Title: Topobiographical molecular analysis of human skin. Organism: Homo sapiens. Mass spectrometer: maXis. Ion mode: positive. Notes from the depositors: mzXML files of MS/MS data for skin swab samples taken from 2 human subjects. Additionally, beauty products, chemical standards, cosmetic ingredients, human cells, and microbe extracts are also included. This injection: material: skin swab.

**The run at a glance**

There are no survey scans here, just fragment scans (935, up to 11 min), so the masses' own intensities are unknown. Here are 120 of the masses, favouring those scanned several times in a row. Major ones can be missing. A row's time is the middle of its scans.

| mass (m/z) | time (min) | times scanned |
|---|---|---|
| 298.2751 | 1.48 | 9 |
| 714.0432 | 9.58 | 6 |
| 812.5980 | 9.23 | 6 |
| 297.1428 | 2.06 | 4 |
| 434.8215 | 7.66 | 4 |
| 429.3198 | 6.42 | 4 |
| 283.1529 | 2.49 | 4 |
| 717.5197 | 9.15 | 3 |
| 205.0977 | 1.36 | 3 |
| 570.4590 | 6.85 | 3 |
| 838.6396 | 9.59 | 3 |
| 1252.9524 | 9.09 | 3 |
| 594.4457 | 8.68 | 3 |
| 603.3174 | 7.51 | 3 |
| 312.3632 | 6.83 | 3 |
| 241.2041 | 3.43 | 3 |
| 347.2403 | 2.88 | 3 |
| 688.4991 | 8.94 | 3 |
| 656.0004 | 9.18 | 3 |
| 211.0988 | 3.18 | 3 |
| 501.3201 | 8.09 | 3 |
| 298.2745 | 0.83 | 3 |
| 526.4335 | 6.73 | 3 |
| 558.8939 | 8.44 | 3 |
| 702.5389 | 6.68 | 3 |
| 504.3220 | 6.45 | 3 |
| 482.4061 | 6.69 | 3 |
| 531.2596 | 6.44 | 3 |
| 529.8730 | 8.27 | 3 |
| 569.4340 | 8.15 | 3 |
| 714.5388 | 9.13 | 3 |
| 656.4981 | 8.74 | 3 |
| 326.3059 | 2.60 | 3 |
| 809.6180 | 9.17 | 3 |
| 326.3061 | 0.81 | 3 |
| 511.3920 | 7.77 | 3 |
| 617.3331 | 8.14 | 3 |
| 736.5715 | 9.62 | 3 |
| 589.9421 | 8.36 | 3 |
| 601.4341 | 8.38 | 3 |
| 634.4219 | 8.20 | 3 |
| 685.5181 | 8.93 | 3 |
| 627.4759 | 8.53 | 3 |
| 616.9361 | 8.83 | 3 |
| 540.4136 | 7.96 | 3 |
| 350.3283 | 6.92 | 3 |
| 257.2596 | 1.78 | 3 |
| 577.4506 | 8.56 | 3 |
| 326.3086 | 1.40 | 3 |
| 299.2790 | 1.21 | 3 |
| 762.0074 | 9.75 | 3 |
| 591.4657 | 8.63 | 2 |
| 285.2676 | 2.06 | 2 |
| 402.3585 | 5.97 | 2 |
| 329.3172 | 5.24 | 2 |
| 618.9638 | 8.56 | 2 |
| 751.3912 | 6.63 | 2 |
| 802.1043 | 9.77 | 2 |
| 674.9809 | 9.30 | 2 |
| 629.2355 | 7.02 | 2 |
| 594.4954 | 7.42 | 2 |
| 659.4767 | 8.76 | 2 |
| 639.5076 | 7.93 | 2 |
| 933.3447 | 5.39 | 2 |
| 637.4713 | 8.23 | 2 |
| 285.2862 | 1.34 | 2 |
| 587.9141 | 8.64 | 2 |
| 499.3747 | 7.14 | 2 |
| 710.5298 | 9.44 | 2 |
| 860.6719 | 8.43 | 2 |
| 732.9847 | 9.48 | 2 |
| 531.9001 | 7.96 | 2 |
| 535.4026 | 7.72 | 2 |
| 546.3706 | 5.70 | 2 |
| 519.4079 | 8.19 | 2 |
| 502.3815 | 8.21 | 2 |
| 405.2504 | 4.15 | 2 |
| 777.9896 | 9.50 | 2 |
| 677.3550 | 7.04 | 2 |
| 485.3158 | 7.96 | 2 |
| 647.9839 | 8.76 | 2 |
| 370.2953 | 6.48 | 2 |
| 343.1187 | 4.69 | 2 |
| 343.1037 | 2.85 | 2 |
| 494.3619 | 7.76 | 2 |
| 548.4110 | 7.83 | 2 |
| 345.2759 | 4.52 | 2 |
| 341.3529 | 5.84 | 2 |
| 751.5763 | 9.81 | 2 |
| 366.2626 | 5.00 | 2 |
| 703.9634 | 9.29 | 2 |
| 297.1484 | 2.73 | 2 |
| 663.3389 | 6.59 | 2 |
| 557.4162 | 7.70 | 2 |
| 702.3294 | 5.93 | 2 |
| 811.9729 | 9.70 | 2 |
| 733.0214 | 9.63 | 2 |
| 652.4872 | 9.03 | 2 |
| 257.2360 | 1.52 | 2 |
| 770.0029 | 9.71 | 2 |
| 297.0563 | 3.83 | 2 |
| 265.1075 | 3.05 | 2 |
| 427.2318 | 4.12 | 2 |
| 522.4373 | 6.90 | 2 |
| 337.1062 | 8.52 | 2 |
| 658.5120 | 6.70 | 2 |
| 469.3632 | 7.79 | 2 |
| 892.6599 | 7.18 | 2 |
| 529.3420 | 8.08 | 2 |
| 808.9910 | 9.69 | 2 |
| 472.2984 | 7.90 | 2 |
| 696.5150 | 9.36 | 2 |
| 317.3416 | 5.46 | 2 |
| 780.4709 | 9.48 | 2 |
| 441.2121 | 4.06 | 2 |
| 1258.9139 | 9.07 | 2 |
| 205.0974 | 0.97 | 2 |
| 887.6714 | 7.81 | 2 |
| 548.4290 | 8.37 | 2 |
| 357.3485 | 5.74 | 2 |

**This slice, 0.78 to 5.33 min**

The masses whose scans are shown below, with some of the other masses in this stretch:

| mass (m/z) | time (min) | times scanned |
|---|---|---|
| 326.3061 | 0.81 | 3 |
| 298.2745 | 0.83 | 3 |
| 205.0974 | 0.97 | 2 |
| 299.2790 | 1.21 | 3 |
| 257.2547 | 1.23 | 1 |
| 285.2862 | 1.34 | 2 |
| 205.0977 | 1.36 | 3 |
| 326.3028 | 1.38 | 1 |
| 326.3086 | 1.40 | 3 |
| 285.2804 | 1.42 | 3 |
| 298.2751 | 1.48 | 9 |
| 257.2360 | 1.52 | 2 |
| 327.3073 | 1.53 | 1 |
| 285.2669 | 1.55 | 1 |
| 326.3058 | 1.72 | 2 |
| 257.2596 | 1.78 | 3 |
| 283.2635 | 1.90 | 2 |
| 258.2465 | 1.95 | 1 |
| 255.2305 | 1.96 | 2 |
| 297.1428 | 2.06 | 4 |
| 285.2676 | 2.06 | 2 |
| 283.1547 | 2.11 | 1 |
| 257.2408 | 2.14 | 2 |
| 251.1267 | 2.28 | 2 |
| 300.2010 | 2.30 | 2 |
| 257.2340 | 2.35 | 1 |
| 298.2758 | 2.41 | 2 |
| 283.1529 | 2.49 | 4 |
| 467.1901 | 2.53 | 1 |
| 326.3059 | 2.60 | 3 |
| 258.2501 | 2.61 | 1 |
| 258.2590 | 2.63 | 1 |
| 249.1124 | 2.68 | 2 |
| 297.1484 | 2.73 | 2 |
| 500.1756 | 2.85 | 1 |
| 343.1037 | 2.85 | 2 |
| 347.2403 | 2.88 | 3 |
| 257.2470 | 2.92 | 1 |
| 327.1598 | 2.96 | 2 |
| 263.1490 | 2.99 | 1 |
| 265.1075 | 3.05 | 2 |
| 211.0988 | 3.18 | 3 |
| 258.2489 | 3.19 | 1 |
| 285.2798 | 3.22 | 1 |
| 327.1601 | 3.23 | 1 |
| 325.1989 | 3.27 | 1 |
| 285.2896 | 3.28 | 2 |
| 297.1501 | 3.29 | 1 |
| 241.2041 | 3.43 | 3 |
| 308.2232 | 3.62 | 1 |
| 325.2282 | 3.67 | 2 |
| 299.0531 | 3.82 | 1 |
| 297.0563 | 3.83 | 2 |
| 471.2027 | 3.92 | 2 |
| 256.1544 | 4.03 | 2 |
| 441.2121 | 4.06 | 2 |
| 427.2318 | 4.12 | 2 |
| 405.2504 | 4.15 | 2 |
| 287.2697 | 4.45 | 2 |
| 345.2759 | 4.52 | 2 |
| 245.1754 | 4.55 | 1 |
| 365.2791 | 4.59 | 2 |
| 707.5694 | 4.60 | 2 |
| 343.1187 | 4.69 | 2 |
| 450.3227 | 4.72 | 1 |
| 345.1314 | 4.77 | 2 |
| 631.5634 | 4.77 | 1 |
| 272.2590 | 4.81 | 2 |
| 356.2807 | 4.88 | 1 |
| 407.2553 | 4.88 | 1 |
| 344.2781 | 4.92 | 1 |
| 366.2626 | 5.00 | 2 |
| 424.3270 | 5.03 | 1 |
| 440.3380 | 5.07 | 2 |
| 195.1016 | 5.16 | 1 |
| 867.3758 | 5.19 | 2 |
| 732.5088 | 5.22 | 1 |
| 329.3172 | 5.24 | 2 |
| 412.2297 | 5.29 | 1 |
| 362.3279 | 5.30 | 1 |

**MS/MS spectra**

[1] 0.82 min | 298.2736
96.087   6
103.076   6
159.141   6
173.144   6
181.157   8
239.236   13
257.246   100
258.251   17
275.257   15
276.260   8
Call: Tentative composition C18H36NO2+.
Peak formulas, by exact mass:
257.246 = C16H33O2+ (loss of C2H3N)
239.236 = C16H31O+ (loss of C2H5NO)
181.157 = C12H21O+ (loss of C6H15NO)
103.076 = C5H11O2+ (loss of C13H25N)

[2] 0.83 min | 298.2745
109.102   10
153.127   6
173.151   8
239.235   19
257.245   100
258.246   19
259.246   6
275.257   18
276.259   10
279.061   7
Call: Tentative composition C18H36NO2+. This scan alone may not settle the call.
Peak formulas, by exact mass:
257.245 = C16H33O2+ (loss of C2H3N)
239.235 = C16H31O+ (loss of C2H5NO)
173.151 = C10H21O2+ (loss of C8H15N)
153.127 = C10H17O+ (loss of C8H19NO)
109.102 = C8H13+ (loss of C10H23NO2)

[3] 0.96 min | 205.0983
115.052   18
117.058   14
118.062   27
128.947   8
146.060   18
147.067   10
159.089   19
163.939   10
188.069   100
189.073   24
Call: Likely formula C11H12N2O2 ([M+H]+, ion C11H13N2O2+). Likely class: Carboxylic acids and derivatives.
Peak formulas, by exact mass:
188.069 = C11H10NO2+ (loss of NH3)
159.089 = C10H11N2+ (loss of CH2O2)
146.060 = C9H8NO+ (loss of C2H5NO)
115.052 = C9H7+ (loss of C2H6N2O2)
Ranked candidates for C11H12N2O2 [M+H]+:
Tryptophan, NC(Cc1c[nH]c2ccccc12)C(=O)O, p=16%
something else, p=84%

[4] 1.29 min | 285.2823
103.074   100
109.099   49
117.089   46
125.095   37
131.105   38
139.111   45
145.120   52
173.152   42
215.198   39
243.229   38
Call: Tentative composition C18H37O2+.
Peak formulas, by exact mass:
243.229 = C15H31O2+ (loss of C3H6)
215.198 = C13H27O2+ (loss of C5H10)
173.152 = C10H21O2+ (loss of C8H16)
145.120 = C8H17O2+ (loss of C10H20)
139.111 = C9H15O+
131.105 = C7H15O2+ (loss of C11H22)
125.095 = C8H13O+
117.089 = C6H13O2+ (loss of C12H24)
109.099 = C8H13+
103.074 = C5H11O2+ (loss of C13H26)

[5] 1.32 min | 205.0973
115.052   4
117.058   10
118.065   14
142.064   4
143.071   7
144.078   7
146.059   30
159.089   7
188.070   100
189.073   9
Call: Likely Tryptophan, NC(Cc1c[nH]c2ccccc12)C(=O)O (C11H12N2O2, [M+H]+). Likely class: Indoles and derivatives.
Peak formulas, by exact mass:
188.070 = C11H10NO2+ (loss of NH3)
159.089 = C10H11N2+ tryptophan immonium
146.059 = C9H8NO+ (loss of C2H5NO)
118.065 = C8H8N+ (piece *c1c[nH]c2ccccc12)
115.052 = C9H7+ (loss of C2H6N2O2)
Ranked candidates for C11H12N2O2 [M+H]+:
Tryptophan, NC(Cc1c[nH]c2ccccc12)C(=O)O, p=81%
something else, p=19%

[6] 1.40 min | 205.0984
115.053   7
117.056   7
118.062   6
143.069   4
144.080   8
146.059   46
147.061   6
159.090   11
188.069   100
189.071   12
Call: Likely Tryptophan, NC(Cc1c[nH]c2ccccc12)C(=O)O (C11H12N2O2, [M+H]+). Likely class: Indoles and derivatives.
Peak formulas, by exact mass:
188.069 = C11H10NO2+ (loss of NH3)
159.090 = C10H11N2+ tryptophan immonium
146.059 = C9H8NO+ (loss of C2H5NO)
144.080 = C10H10N+ (loss of CH3NO2)
115.053 = C9H7+ (loss of C2H6N2O2)
Ranked candidates for C11H12N2O2 [M+H]+:
Tryptophan, NC(Cc1c[nH]c2ccccc12)C(=O)O, p=82%
something else, p=18%

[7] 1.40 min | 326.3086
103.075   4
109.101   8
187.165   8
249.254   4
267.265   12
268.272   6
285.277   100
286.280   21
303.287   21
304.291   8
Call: Tentative composition C20H40NO2+.
Peak formulas, by exact mass:
285.277 = C18H37O2+ (loss of C2H3N)
267.265 = C18H35O+ (loss of C2H5NO)
249.254 = C18H33+ (loss of C2H7NO2)
109.101 = C8H13+
103.075 = C5H11O2+

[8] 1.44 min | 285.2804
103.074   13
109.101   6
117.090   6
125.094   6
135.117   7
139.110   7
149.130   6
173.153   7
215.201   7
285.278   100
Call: [M+H]+ of C18H36O2; a weak lead is Methyl heptadecanoate, CCCCCCCCCCCCCCCCC(=O)OC or something close to it. Likely class: Fatty Acyls.
Peak formulas, by exact mass:
285.278 = C18H37O2+ (precursor)
215.201 = C13H27O2+ (loss of C5H10)
173.153 = C10H21O2+ (loss of C8H16)
149.130 = C11H17+
139.110 = C9H15O+
135.117 = C10H15+
125.094 = C8H13O+
117.090 = C6H13O2+ (loss of C12H24)
109.101 = C8H13+
103.074 = C5H11O2+ (loss of C13H26)

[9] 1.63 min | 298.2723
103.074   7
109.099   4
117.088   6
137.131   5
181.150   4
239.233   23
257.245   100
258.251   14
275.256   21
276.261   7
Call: Tentative composition C18H36NO2+. This scan alone may not settle the call.
Peak formulas, by exact mass:
257.245 = C16H33O2+ (loss of C2H3N)
239.233 = C16H31O+ (loss of C2H5NO)
137.131 = C10H17+ (loss of C8H19NO2)
109.099 = C8H13+ (loss of C10H23NO2)
103.074 = C5H11O2+ (loss of C13H25N)

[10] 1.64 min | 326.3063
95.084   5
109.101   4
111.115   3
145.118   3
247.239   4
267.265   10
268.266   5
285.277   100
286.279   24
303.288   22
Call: Tentative composition C20H40NO2+.
Peak formulas, by exact mass:
285.277 = C18H37O2+ (loss of C2H3N)
267.265 = C18H35O+ (loss of C2H5NO)
247.239 = C18H31+
95.084 = C7H11+

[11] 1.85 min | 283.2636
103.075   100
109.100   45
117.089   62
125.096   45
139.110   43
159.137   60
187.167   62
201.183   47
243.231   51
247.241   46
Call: Likely formula C18H34O2 ([M+H]+, ion C18H35O2+).
Peak formulas, by exact mass:
247.241 = C18H31+ (loss of 2 H2O)
243.231 = C15H31O2+ (loss of C3H4)
201.183 = C12H25O2+ (loss of C6H10)
187.167 = C11H23O2+ (loss of C7H12)
159.137 = C9H19O2+ (loss of C9H16)
139.110 = C9H15O+ (loss of C9H20O)
125.096 = C8H13O+ (loss of C10H22O)
117.089 = C6H13O2+ (loss of C12H22)
109.100 = C8H13+ (loss of C10H22O2)
103.075 = C5H11O2+ (loss of C13H24)
Ranked candidates for C18H34O2 [M+H]+:
17-methyl-oxacyclooctadecan-2-one, CC1CCCCCCCCCCCCCCC(=O)OC1, p=6%
18-methyl-oxacyclooctadecan-2-one, CC1CCCCCCCCCCCCCCCC(=O)O1, p=6%
something else, p=88%

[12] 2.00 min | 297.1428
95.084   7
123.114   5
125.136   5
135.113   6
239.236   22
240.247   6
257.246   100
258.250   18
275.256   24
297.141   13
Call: Tentative composition C12H22N2NaO5+. Another ion of the same compound would help confirm this. Much of the strong signal is not assigned to this ion.

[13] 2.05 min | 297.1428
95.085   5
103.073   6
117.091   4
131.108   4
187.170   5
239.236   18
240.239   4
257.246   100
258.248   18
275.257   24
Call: Tentative composition C12H22N2NaO5+. Another ion of the same compound would help confirm this. Much of the strong signal is not assigned to this ion.

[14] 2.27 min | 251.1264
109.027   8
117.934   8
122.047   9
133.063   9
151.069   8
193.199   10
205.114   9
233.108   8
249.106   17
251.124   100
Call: Tentative composition C12H20NaO4+. This scan alone may not settle the call.

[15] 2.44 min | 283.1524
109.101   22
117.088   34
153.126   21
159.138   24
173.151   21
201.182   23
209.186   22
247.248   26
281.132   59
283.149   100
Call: Tentative composition C15H23O5+. This scan alone may not settle the call. Much of the strong signal is not assigned to this ion.

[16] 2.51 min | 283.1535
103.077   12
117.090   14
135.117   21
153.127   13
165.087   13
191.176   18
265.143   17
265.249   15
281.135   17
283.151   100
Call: Tentative composition C15H23O5+.

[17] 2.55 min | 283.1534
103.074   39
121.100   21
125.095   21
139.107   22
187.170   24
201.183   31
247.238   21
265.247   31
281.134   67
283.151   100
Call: Tentative composition C15H23O5+. This scan alone may not settle the call. Much of the strong signal is not assigned to this ion.

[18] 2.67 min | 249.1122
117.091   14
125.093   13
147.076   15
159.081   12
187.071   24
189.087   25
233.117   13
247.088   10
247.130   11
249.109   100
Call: Tentative composition C14H17O4+. This scan alone may not settle the call.

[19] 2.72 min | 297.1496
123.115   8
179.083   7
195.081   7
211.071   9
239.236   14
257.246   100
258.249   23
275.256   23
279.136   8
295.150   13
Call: Tentative composition C19H21O3+. This scan alone may not settle the call. Much of the strong signal is not assigned to this ion.

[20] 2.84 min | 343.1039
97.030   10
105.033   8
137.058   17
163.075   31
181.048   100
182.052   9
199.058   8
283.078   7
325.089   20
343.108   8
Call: Likely formula C15H20O10 ([M+H-H2O]+, ion C15H19O9+). This scan alone may not settle the call.
Peak formulas, by exact mass:
325.089 = C15H17O8+ (loss of H2O)
283.078 = C13H15O7+ (loss of C2H4O2)
199.058 = C9H11O5+ (loss of C6H8O4)
181.048 = C9H9O4+ (loss of C6H10O5)
163.075 = C10H11O2+ (loss of C5H8O7)
137.058 = C8H9O2+
105.033 = C7H5O+
Ranked candidates for C15H20O10 [M+H-H2O]+:
COc1cc(C(=O)OCC2OC(O)C(O)C(O)C2O)cc(OC)c1O, p=24%
Benzoic acid + 1O, 2MeO, O-Hex, COc1cc(C(=O)OC2OC(CO)C(O)C(O)C2O)cc(OC)c1O, p=7%
COc1cc(C(=O)OC2C(O)OC(CO)C(O)C2O)cc(OC)c1O, p=4%
COc1cc(C(=O)OC2C(O)C(O)OC(CO)C2O)cc(OC)c1O (in silico), p=3%
something else, p=62%

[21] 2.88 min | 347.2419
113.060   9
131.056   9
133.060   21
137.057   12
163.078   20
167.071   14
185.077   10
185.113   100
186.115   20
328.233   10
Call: The ion is C16H36NaO6+. This scan alone may not settle the call.
Peak formulas, by exact mass:
185.113 = C8H18NaO3+ (loss of C8H18O3)
113.060 = C6H9O2+

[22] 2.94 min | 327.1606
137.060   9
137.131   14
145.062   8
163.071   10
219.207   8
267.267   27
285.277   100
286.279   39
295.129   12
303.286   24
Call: The ion is C20H23O4+. This scan alone may not settle the call. Much of the strong signal is not assigned to this ion.

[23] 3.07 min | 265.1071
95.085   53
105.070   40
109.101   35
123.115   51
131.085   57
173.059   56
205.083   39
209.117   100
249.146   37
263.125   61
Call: Tentative composition C14H17O5+.

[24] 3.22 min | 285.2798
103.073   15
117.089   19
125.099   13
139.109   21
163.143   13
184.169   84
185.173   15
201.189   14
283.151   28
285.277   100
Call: Tentative composition C18H37O2+. This scan alone may not settle the call. Much of the strong signal is not assigned to this ion.

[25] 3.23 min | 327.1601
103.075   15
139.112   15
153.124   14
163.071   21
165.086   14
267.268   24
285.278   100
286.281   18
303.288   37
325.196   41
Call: Tentative composition C20H23O4+. This scan alone may not settle the call. Much of the strong signal is not assigned to this ion.

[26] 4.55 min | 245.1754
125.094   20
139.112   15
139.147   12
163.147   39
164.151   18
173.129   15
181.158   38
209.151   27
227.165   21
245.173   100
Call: Tentative composition C13H25O4+.
Peak formulas, by exact mass:
245.173 = C13H25O4+ (precursor)
227.165 = C13H23O3+ (loss of H2O)
209.151 = C13H21O2+ (loss of 2 H2O)
181.158 = C12H21O+ (loss of CH2O2 + H2O)
173.129 = C13H17+
163.147 = C12H19+
139.147 = C10H19+ (loss of C3H6O4)
139.112 = C9H15O+ (loss of C4H10O3)
125.094 = C8H13O+ (loss of C5H12O3)
Ranked candidates for C13H24O4 [M+H]+:
Brassylic acid, O=C(O)CCCCCCCCCCCC(=O)O, p=25%
something else, p=75%

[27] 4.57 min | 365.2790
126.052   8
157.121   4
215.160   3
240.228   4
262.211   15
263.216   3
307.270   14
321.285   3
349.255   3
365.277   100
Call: [M+Na]+ of C19H38N2O3; a weak lead is Lauramidopropyl betaine, CCCCCCCCCCCC(=O)NCCC[N+](C)(C)CC(=O)[O-] or something close to it.
Peak formulas, by exact mass:
365.277 = C19H38N2NaO3+ (precursor)
321.285 = C18H38N2NaO+ (loss of CO2)
262.211 = C15H29NNaO+ (loss of C4H9NO2)
240.228 = C15H30NO+ (loss of C4H8NNaO2)
215.160 = C12H23O3+ (loss of C7H15N2Na)
157.121 = C9H17O2+
126.052 = C4H9NNaO2+

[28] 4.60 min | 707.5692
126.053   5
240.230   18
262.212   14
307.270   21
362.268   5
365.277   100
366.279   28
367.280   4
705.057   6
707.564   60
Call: Elutes with scan 27, and together they fit one molecule, C19H38N2O3, as [M+Na]+ there and [2M+Na]+ here. That would make the ion C38H76N4NaO6+.
Peak formulas, by exact mass:
707.564 = C38H76N4NaO6+ (precursor)
240.230 = C15H30NO+

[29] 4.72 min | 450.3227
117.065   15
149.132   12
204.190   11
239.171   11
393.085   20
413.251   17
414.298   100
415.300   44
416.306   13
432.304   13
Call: Likely formula C26H43NO5 ([M+H]+, ion C26H44NO5+). Much of the strong signal is not assigned to this ion.

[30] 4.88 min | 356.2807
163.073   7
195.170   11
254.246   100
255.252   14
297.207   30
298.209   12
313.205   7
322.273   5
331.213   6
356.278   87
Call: Tentative composition C20H38NO4+. This scan alone may not settle the call.
Peak formulas, by exact mass:
356.278 = C20H38NO4+ (precursor)
297.207 = C17H29O4+ (loss of C3H9N)
254.246 = C16H32NO+ (loss of C4H6O3)
163.073 = C10H11O2+

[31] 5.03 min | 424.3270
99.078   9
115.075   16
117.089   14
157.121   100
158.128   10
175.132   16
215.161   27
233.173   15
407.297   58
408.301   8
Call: Likely formula C21H42O7 ([M+NH4]+, ion C21H46NO7+).
Peak formulas, by exact mass:
407.297 = C21H43O7+ (loss of NH3)
233.173 = C12H25O4+ (loss of C9H21NO3)
215.161 = C12H23O3+
175.132 = C9H19O3+
157.121 = C9H17O2+
117.089 = C6H13O2+
115.075 = C6H11O2+
Ranked candidates for C21H42O7 [M+NH4]+:
C=CCOCC(C)OCC(C)OCC(C)OCC(C)OCC(C)OCC(C)O, p=48%
1,5,9,13,17,21,25-heptaoxacyclooctacosane, C1COCCCOCCCOCCCOCCCOCCCOCCCOC1, p=3%
something else, p=49%

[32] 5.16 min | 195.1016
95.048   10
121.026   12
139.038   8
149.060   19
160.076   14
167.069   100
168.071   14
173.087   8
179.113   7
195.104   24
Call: Likely formula C11H14O3 ([M+H]+, ion C11H15O3+).
Peak formulas, by exact mass:
167.069 = C9H11O3+ (loss of C2H4)
149.060 = C9H9O2+ (loss of C2H6O)
139.038 = C7H7O3+ (loss of C4H8)
121.026 = C7H5O2+ (loss of C4H10O)
95.048 = C6H7O+ (loss of C5H8O2)
Ranked candidates for C11H14O3 [M+H]+:
Ethyl 4-ethoxybenzoate, CCOC(=O)c1ccc(OCC)cc1, p=12%
Butyl paraben, CCCCOC(=O)c1ccc(O)cc1, p=8%
something else, p=80%

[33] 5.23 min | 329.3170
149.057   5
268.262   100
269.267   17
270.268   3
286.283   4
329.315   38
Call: [M+H]+ of C19H40N2O2; a weak lead is N,N-dimethyl-3-(tetradecanoylamino)propan-1-amine oxide, CCCCCCCCCCCCCC(=O)NCCC[N+](C)(C)[O-] or something close to it. This scan alone may not settle the call.
Peak formulas, by exact mass:
329.315 = C19H41N2O2+ (precursor)
268.262 = C17H34NO+ (loss of C2H7NO)

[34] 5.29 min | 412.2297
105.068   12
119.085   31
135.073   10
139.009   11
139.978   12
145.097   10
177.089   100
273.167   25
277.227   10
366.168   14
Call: Tentative composition C21H34NO7+. This scan alone may not settle the call.
Peak formulas, by exact mass:
273.167 = C14H25O5+ (loss of C7H9NO2)
177.089 = C11H13O2+
119.085 = C9H11+
105.068 = C8H9+

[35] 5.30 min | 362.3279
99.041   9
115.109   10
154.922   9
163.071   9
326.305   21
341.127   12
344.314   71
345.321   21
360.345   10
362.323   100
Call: Tentative composition C20H44NO4+.
Peak formulas, by exact mass:
362.323 = C20H44NO4+ (precursor)
344.314 = C20H42NO3+ (loss of H2O)
326.305 = C20H40NO2+ (loss of 2 H2O)
115.109 = C7H15O+

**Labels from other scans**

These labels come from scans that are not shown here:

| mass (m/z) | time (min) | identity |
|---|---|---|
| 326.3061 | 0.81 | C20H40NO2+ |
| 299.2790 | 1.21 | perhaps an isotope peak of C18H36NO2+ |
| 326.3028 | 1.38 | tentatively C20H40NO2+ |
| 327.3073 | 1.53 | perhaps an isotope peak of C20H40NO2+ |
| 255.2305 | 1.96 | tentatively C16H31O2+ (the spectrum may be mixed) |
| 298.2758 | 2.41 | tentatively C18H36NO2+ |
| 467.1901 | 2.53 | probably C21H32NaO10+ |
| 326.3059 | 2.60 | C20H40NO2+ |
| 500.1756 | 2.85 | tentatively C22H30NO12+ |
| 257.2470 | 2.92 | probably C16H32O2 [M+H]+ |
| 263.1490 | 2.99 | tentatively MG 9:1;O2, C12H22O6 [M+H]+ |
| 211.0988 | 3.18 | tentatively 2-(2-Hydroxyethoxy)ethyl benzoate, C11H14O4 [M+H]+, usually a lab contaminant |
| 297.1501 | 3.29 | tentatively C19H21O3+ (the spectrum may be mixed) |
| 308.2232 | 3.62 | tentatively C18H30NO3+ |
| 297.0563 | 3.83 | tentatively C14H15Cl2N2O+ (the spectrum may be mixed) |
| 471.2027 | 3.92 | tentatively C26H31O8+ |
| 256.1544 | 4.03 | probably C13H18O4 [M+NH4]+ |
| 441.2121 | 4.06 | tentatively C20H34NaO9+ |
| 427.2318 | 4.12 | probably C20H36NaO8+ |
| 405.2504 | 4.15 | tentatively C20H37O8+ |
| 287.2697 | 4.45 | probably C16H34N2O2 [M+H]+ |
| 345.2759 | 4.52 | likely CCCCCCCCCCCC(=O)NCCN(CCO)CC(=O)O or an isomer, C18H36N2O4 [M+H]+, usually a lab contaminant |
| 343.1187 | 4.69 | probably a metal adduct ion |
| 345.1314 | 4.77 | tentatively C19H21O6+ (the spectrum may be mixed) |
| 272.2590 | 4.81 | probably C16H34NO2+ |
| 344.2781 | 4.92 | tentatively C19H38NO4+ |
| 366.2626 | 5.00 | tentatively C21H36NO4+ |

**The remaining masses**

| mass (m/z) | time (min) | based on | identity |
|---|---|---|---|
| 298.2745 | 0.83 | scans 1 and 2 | tentatively C18H36NO2+ |
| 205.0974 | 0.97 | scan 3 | probably C11H12N2O2 [M+H]+ |
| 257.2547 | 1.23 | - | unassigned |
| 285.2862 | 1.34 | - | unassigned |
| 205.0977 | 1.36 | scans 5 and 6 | likely Tryptophan, C11H12N2O2 [M+H]+ |
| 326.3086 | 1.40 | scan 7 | tentatively C20H40NO2+ |
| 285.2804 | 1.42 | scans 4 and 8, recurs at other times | tentatively Methyl heptadecanoate or an isomer, C18H36O2 [M+H]+, often an added standard (perhaps background, or a peak's tail) |
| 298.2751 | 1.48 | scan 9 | tentatively C18H36NO2+ |
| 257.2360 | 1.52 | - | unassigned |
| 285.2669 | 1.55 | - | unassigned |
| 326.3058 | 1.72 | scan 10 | tentatively C20H40NO2+ |
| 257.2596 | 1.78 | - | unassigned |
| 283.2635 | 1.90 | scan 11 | probably C18H34O2 [M+H]+ |
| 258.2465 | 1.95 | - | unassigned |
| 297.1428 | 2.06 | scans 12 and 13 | tentatively C12H22N2NaO5+ (the spectrum may be mixed) |
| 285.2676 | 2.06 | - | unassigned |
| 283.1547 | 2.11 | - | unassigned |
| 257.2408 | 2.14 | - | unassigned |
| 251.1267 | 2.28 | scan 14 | tentatively C12H20NaO4+ |
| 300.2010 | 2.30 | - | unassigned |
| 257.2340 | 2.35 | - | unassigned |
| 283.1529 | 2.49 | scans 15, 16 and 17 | tentatively C15H23O5+ (the spectrum may be mixed) |
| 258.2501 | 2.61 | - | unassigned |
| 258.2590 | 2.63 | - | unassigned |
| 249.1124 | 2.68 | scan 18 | tentatively C14H17O4+ |
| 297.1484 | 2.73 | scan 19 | tentatively C19H21O3+ (the spectrum may be mixed) |
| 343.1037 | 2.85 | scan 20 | probably C15H20O10 [M+H-H2O]+ |
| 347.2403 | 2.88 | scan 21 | probably C16H36NaO6+ |
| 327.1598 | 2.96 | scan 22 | probably C20H23O4+ (the spectrum may be mixed) |
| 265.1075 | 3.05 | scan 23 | tentatively C14H17O5+ |
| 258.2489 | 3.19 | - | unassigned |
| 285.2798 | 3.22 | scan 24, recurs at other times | tentatively C18H37O2+ (the spectrum may be mixed) (perhaps background, or a peak's tail) |
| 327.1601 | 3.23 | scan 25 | tentatively C20H23O4+ (the spectrum may be mixed) |
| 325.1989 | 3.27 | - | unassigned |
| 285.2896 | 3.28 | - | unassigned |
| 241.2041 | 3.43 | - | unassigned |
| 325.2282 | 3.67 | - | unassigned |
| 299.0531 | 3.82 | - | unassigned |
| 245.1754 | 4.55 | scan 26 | tentatively C13H25O4+ |
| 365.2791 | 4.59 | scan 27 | tentatively Lauramidopropyl betaine or an isomer, C19H38N2O3 [M+Na]+, usually a lab contaminant |
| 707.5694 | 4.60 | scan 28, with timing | probably [2M+Na]+ of the molecule that gives 365.2791 (tentatively Lauramidopropyl betaine or an isomer), usually a lab contaminant |
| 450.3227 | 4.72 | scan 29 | probably C26H43NO5 [M+H]+ (the spectrum may be mixed) |
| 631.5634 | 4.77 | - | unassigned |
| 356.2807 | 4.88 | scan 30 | tentatively C20H38NO4+ |
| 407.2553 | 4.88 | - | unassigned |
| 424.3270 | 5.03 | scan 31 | probably C21H42O7 [M+NH4]+ |
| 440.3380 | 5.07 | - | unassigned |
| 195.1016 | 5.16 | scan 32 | probably C11H14O3 [M+H]+ |
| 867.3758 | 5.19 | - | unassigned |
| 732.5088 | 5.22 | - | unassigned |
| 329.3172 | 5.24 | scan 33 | tentatively N,N-dimethyl-3-(tetradecanoylamino)propan-1-amine oxide or an isomer, C19H40N2O2 [M+H]+, usually a lab contaminant |
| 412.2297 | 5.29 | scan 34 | tentatively C21H34NO7+ |
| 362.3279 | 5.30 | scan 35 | tentatively C20H44NO4+ |

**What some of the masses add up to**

- At 4.59 min, 2 masses probably come from one molecule, tentatively Lauramidopropyl betaine or an isomer (C19H38N2O3), usually a lab contaminant: 365.2791 [M+Na]+ and 707.5694 [2M+Na]+.